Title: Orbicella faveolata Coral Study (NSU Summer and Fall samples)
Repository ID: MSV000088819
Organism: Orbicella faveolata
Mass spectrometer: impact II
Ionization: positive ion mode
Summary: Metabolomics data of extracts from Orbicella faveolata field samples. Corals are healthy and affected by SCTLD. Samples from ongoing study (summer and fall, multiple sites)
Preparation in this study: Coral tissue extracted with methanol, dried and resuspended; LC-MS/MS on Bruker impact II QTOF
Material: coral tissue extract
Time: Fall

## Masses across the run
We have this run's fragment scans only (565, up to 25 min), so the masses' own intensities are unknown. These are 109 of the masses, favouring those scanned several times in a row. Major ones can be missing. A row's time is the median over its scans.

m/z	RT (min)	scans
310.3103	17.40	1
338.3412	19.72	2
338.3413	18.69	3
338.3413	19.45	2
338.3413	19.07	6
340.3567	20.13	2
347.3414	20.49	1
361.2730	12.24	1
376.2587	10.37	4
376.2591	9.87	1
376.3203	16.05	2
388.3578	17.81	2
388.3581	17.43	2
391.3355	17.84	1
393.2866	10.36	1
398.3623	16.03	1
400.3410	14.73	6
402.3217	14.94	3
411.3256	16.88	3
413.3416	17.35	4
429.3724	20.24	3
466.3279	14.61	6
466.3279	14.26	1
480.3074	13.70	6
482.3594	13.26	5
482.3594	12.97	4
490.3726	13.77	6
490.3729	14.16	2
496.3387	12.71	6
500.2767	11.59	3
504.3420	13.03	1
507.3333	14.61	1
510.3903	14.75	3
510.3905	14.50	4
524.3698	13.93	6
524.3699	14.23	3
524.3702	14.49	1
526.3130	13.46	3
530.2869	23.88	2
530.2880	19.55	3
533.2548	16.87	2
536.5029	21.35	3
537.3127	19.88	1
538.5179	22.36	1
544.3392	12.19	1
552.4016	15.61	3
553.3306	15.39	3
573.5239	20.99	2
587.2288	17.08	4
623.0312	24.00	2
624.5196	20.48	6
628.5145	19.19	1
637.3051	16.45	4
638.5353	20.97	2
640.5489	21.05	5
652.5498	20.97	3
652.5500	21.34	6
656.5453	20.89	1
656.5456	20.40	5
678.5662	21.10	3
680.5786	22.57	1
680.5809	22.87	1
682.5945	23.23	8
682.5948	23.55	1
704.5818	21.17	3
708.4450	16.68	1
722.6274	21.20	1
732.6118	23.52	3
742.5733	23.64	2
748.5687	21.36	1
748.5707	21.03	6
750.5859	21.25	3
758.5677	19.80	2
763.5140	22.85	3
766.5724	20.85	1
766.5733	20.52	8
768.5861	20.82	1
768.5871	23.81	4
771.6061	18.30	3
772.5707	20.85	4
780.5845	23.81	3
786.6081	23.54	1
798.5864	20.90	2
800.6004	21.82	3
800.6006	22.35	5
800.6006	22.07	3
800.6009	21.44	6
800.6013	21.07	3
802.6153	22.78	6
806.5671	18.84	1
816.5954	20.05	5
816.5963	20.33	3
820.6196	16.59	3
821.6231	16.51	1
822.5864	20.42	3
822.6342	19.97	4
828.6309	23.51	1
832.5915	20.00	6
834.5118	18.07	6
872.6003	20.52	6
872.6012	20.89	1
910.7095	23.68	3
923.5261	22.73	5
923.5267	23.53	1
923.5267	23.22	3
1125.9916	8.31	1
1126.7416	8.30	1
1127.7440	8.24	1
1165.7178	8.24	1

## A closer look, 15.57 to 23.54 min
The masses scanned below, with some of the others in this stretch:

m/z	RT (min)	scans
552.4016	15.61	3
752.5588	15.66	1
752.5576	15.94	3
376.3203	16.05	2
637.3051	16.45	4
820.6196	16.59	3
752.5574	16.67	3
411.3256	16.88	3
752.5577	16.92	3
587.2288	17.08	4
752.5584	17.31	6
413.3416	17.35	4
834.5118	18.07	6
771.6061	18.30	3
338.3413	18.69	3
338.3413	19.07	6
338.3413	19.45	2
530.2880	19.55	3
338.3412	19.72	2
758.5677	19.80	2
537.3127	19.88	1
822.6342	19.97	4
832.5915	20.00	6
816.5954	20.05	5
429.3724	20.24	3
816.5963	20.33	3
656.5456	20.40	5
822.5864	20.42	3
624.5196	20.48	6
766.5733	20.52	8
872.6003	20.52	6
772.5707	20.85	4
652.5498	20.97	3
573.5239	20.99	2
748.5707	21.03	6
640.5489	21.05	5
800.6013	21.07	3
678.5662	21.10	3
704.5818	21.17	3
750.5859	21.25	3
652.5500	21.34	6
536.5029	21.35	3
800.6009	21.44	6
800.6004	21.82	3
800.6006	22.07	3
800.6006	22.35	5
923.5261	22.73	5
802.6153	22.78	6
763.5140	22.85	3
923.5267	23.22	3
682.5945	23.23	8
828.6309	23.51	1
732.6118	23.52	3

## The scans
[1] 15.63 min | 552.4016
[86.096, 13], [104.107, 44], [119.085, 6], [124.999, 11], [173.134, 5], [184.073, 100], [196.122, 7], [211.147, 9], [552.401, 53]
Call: Fragments are those of a lysophosphatidylcholine. Mass fits LPC 20:0, C28H58NO7P, as [M+H]+.
Fragment ions: m/z 86.096 C5H12N+; m/z 104.107 C5H14NO+; m/z 119.085 C9H11+; m/z 124.999 C2H6O4P+; m/z 211.147 C16H19+; m/z 552.401 precursor

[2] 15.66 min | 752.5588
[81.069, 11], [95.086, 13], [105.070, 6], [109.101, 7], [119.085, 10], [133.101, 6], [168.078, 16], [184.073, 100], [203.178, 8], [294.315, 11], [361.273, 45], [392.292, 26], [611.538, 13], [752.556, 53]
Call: The ion is C43H79NO7P+. (p = 1.00).
Fragment ions: m/z 81.069 C6H9+; m/z 95.086 C7H11+; m/z 105.070 C8H9+; m/z 109.101 C8H13+; m/z 119.085 C9H11+; m/z 133.101 C10H13+; m/z 168.078 C5H15NO3P+; m/z 203.178 C15H23+; m/z 294.315 C20H40N+; m/z 361.273 C23H37O3+; m/z 611.538 C41H71O3+; m/z 752.556 precursor

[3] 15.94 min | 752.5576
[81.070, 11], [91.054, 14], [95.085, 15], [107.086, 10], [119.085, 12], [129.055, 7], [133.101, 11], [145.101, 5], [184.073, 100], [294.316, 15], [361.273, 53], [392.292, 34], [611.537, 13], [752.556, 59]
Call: The ion is C43H79NO7P+. (p = 1.00).
Fragment ions: m/z 81.070 C6H9+; m/z 91.054 C7H7+; m/z 95.085 C7H11+; m/z 107.086 C8H11+; m/z 119.085 C9H11+; m/z 133.101 C10H13+; m/z 145.101 C11H13+; m/z 294.316 C20H40N+; m/z 361.273 C23H37O3+; m/z 611.537 C41H71O3+; m/z 752.556 precursor

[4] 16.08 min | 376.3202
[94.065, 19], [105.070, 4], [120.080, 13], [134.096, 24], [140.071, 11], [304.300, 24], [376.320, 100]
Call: The ion is C24H42NO2+. (p = 0.95).
Fragment ions: m/z 94.065 C6H8N+; m/z 105.070 C8H9+; m/z 120.080 C8H10N+; m/z 134.096 C9H12N+; m/z 140.071 C7H10NO2+; m/z 304.300 C21H38N+; m/z 376.320 precursor
Ranked candidates for C24H41NO2 [M+H]+: ethyl 4-(pentadecylamino)benzoate, CCCCCCCCCCCCCCCNc1ccc(C(=O)OCC)cc1 0.09; CCCCCCCCCCCCCCCc1ccc(NC(=O)C(C)O)cc1 (in silico) 0.03; something else 0.88

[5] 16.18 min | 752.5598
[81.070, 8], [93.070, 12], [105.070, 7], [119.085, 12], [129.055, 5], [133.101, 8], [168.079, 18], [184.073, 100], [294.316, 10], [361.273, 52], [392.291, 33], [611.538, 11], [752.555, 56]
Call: The ion is C43H79NO7P+. (p = 1.00).
Fragment ions: m/z 81.070 C6H9+; m/z 93.070 C7H9+; m/z 105.070 C8H9+; m/z 119.085 C9H11+; m/z 129.055 C6H9O3+; m/z 133.101 C10H13+; m/z 294.316 C20H40N+; m/z 361.273 C23H37O3+; m/z 611.538 C41H71O3+; m/z 752.555 precursor

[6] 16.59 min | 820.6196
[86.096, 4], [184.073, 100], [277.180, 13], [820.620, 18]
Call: Lipid: PC O-40:6 (C48H86NO7P, [M+H]+).
Fragment ions: m/z 86.096 C5H12N+; m/z 277.180 C17H25O3+; m/z 820.620 precursor

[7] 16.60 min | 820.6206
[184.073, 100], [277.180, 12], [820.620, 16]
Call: Lipid: PC O-40:6 (C48H86NO7P, [M+H]+). Only the total of carbons and double bonds is known.
Fragment ions: m/z 277.180 C17H25O3+; m/z 820.620 precursor

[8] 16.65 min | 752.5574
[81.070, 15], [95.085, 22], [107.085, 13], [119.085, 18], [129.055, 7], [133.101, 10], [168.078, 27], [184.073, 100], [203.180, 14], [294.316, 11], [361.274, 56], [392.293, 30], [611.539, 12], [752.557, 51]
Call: The ion is C43H79NO7P+. (p = 1.00). Likely class: Glycerophospholipids.
Fragment ions: m/z 81.070 C6H9+; m/z 95.085 C7H11+; m/z 107.085 C8H11+; m/z 119.085 C9H11+; m/z 129.055 C6H9O3+; m/z 133.101 C10H13+; m/z 168.078 C5H15NO3P+; m/z 294.316 C20H40N+; m/z 361.274 C23H37O3+; m/z 611.539 C41H71O3+; m/z 752.557 precursor

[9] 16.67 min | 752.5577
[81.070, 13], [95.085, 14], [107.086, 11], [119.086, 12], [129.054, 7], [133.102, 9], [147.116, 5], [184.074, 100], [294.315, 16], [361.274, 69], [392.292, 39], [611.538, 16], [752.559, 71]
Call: The ion is C43H79NO7P+. (p = 1.00).
Fragment ions: m/z 81.070 C6H9+; m/z 95.085 C7H11+; m/z 107.086 C8H11+; m/z 119.086 C9H11+; m/z 129.054 C6H9O3+; m/z 133.102 C10H13+; m/z 147.116 C11H15+; m/z 294.315 C20H40N+; m/z 361.274 C23H37O3+; m/z 611.538 C41H71O3+; m/z 752.559 precursor

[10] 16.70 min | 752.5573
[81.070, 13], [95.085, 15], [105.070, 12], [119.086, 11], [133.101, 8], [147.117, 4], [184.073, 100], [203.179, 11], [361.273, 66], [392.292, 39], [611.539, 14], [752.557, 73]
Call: The ion is C43H79NO7P+. (p = 1.00).
Fragment ions: m/z 81.070 C6H9+; m/z 95.085 C7H11+; m/z 105.070 C8H9+; m/z 119.086 C9H11+; m/z 133.101 C10H13+; m/z 147.117 C11H15+; m/z 203.179 C15H23+; m/z 361.273 C23H37O3+; m/z 611.539 C41H71O3+; m/z 752.557 precursor

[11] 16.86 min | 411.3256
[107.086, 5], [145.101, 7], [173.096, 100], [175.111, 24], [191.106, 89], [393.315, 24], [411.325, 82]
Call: The ion is C28H43O2+. (p = 1.00). Likely class: Steroids and steroid derivatives.
Fragment ions: m/z 107.086 C8H11+; m/z 145.101 C11H13+; m/z 173.096 C12H13O+; m/z 175.111 C12H15O+; m/z 191.106 C12H15O2+; m/z 393.315 C28H41O+; m/z 411.325 precursor

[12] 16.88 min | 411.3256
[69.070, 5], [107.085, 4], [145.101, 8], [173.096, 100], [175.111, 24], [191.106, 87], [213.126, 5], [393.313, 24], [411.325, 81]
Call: The ion is C28H43O2+. (p = 1.00).
Fragment ions: m/z 69.070 C5H9+; m/z 107.085 C8H11+; m/z 145.101 C11H13+; m/z 173.096 C12H13O+; m/z 175.111 C12H15O+; m/z 191.106 C12H15O2+; m/z 213.126 C15H17O+; m/z 393.313 C28H41O+; m/z 411.325 precursor

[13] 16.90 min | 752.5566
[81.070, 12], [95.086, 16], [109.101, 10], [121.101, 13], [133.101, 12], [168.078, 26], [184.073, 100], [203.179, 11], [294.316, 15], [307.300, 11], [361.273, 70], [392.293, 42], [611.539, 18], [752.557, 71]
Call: The ion is C43H79NO7P+. (p = 1.00).
Fragment ions: m/z 81.070 C6H9+; m/z 95.086 C7H11+; m/z 109.101 C8H13+; m/z 121.101 C9H13+; m/z 133.101 C10H13+; m/z 168.078 C5H15NO3P+; m/z 203.179 C15H23+; m/z 294.316 C20H40N+; m/z 307.300 C21H39O+; m/z 361.273 C23H37O3+; m/z 611.539 C41H71O3+; m/z 752.557 precursor

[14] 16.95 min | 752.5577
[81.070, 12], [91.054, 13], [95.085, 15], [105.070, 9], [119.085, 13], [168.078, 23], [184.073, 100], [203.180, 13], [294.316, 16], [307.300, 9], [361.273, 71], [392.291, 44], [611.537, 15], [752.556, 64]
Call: The ion is C43H79NO7P+. (p = 1.00).
Fragment ions: m/z 81.070 C6H9+; m/z 91.054 C7H7+; m/z 95.085 C7H11+; m/z 105.070 C8H9+; m/z 119.085 C9H11+; m/z 168.078 C5H15NO3P+; m/z 203.180 C15H23+; m/z 294.316 C20H40N+; m/z 307.300 C21H39O+; m/z 361.273 C23H37O3+; m/z 611.537 C41H71O3+; m/z 752.556 precursor

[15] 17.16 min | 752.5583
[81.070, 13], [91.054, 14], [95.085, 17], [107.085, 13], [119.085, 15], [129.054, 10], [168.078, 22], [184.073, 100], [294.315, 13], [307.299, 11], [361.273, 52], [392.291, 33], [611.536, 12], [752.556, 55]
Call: The ion is C43H79NO7P+. (p = 1.00).
Fragment ions: m/z 81.070 C6H9+; m/z 91.054 C7H7+; m/z 95.085 C7H11+; m/z 107.085 C8H11+; m/z 119.085 C9H11+; m/z 129.054 C6H9O3+; m/z 168.078 C5H15NO3P+; m/z 294.315 C20H40N+; m/z 307.299 C21H39O+; m/z 361.273 C23H37O3+; m/z 392.291 C20H43NO4P+; m/z 611.536 C41H71O3+; m/z 752.556 precursor

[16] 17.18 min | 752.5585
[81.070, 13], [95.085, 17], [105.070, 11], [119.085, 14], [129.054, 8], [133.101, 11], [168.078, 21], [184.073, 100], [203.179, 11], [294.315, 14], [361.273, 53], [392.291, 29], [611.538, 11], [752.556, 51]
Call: The ion is C43H79NO7P+. (p = 1.00). Likely class: Glycerophospholipids.
Fragment ions: m/z 81.070 C6H9+; m/z 95.085 C7H11+; m/z 105.070 C8H9+; m/z 119.085 C9H11+; m/z 129.054 C6H9O3+; m/z 133.101 C10H13+; m/z 168.078 C5H15NO3P+; m/z 203.179 C15H23+; m/z 294.315 C20H40N+; m/z 361.273 C23H37O3+; m/z 611.538 C41H71O3+; m/z 752.556 precursor

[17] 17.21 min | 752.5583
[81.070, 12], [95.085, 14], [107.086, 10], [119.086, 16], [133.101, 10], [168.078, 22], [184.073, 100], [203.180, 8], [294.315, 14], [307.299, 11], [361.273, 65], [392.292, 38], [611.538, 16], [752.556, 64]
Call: The ion is C43H79NO7P+. (p = 1.00). Likely class: Glycerophospholipids.
Fragment ions: m/z 81.070 C6H9+; m/z 95.085 C7H11+; m/z 107.086 C8H11+; m/z 119.086 C9H11+; m/z 133.101 C10H13+; m/z 168.078 C5H15NO3P+; m/z 203.180 C15H23+; m/z 294.315 C20H40N+; m/z 307.299 C21H39O+; m/z 361.273 C23H37O3+; m/z 611.538 C41H71O3+; m/z 752.556 precursor

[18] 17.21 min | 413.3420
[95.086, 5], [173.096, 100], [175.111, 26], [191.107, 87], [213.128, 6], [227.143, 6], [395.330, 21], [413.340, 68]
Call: Ion C28H45O2+, likely [M+H]+ of C28H44O2; structure open. (p = 0.98). Likely class: Steroids and steroid derivatives.
Fragment ions: m/z 95.086 C7H11+; m/z 173.096 C12H13O+; m/z 175.111 C12H15O+; m/z 191.107 C12H15O2+; m/z 227.143 C16H19O+; m/z 395.330 C28H43O+; m/z 413.340 precursor
Ranked candidates for C28H44O2 [M+H]+: CC(C)C(C)CCC(C)C1CCC2C3=C(CCC21C)C1(C)CCC(O)CC1=CC3=O (in silico) 0.20; something else 0.80

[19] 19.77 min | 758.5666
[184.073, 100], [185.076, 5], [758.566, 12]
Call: A weak lead: PC 34:2, C42H80NO8P, [M+H]+. (p = 0.54)

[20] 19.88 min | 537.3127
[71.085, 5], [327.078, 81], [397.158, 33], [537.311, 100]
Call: Ion C33H46O4P+, likely [M+H]+ of C33H45O4P; structure open. (p = 0.74). Likely class: Organic phosphoric acids and derivatives.
Fragment ions: m/z 71.085 C5H11+; m/z 327.078 C18H16O4P+; m/z 537.311 precursor
Ranked candidates for C33H45O4P [M+H]+: tris[4-(2-methylbutan-2-yl)phenyl] phosphate, CCC(C)(C)c1ccc(OP(=O)(Oc2ccc(C(C)(C)CC)cc2)Oc2ccc(C(C)(C)CC)cc2)cc1 0.28; tris[2-(2-methylbutan-2-yl)phenyl] phosphate, CCC(C)(C)c1ccccc1OP(=O)(Oc1ccccc1C(C)(C)CC)Oc1ccccc1C(C)(C)CC 0.09; tris(4-pentan-3-ylphenyl) phosphate, CCC(CC)c1ccc(OP(=O)(Oc2ccc(C(CC)CC)cc2)Oc2ccc(C(CC)CC)cc2)cc1 0.04; something else 0.59

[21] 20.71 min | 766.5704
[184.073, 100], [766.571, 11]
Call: The ion is C44H81NO7P+. (p = 0.96)

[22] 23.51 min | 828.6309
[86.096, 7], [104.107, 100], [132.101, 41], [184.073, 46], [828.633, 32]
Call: Low-mass fragments fit 104.107 C5H14NO+, 86.096 C5H12N+. Commonly read as 104.107 (choline), though other structures fit. Formula: undetermined. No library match.

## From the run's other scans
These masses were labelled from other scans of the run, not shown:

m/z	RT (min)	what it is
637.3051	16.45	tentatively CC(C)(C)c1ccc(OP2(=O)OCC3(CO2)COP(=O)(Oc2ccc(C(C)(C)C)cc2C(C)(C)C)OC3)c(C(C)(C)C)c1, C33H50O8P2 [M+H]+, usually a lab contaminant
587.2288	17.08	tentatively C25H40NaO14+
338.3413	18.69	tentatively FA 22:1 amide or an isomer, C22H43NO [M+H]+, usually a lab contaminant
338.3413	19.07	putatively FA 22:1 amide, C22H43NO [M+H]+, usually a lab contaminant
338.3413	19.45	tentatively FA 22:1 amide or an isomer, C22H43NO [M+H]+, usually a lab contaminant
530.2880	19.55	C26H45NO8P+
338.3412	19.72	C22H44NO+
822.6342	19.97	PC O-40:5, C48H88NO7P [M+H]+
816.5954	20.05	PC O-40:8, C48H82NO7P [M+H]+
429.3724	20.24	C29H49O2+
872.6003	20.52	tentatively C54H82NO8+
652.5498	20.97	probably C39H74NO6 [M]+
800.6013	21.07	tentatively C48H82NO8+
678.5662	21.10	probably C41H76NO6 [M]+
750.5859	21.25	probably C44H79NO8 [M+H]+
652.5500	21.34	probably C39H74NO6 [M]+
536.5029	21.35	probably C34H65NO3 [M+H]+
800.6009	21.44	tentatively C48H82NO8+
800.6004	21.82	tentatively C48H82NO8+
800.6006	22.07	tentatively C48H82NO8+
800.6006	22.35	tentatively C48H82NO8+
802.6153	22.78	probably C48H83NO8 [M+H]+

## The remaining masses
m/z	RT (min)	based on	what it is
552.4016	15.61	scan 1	LPC 20:0, C28H58NO7P [M+H]+
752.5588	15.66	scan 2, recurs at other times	C43H79NO7P+ (perhaps background, or a peak's tail)
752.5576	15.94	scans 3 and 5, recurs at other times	C43H79NO7P+ (perhaps background, or a peak's tail)
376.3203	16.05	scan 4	C24H42NO2+
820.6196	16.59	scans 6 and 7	PC O-40:6, C48H86NO7P [M+H]+
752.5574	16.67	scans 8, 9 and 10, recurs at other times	C43H79NO7P+ (perhaps background, or a peak's tail)
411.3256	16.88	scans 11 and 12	C28H43O2+
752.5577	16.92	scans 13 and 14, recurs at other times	C43H79NO7P+ (perhaps background, or a peak's tail)
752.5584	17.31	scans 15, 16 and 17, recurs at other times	C43H79NO7P+ (perhaps background, or a peak's tail)
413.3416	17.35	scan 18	probably C28H44O2 [M+H]+
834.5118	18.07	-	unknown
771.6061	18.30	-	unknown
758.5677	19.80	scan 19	tentatively PC 34:2, C42H80NO8P [M+H]+
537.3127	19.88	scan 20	probably C33H45O4P [M+H]+
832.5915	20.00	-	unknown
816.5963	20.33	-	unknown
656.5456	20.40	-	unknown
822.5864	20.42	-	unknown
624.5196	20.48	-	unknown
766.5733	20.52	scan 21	C44H81NO7P+
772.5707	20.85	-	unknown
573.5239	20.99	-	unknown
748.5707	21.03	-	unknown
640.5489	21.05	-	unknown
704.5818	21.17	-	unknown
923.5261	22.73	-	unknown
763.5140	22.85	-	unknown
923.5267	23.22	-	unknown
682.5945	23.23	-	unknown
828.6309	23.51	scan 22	unknown
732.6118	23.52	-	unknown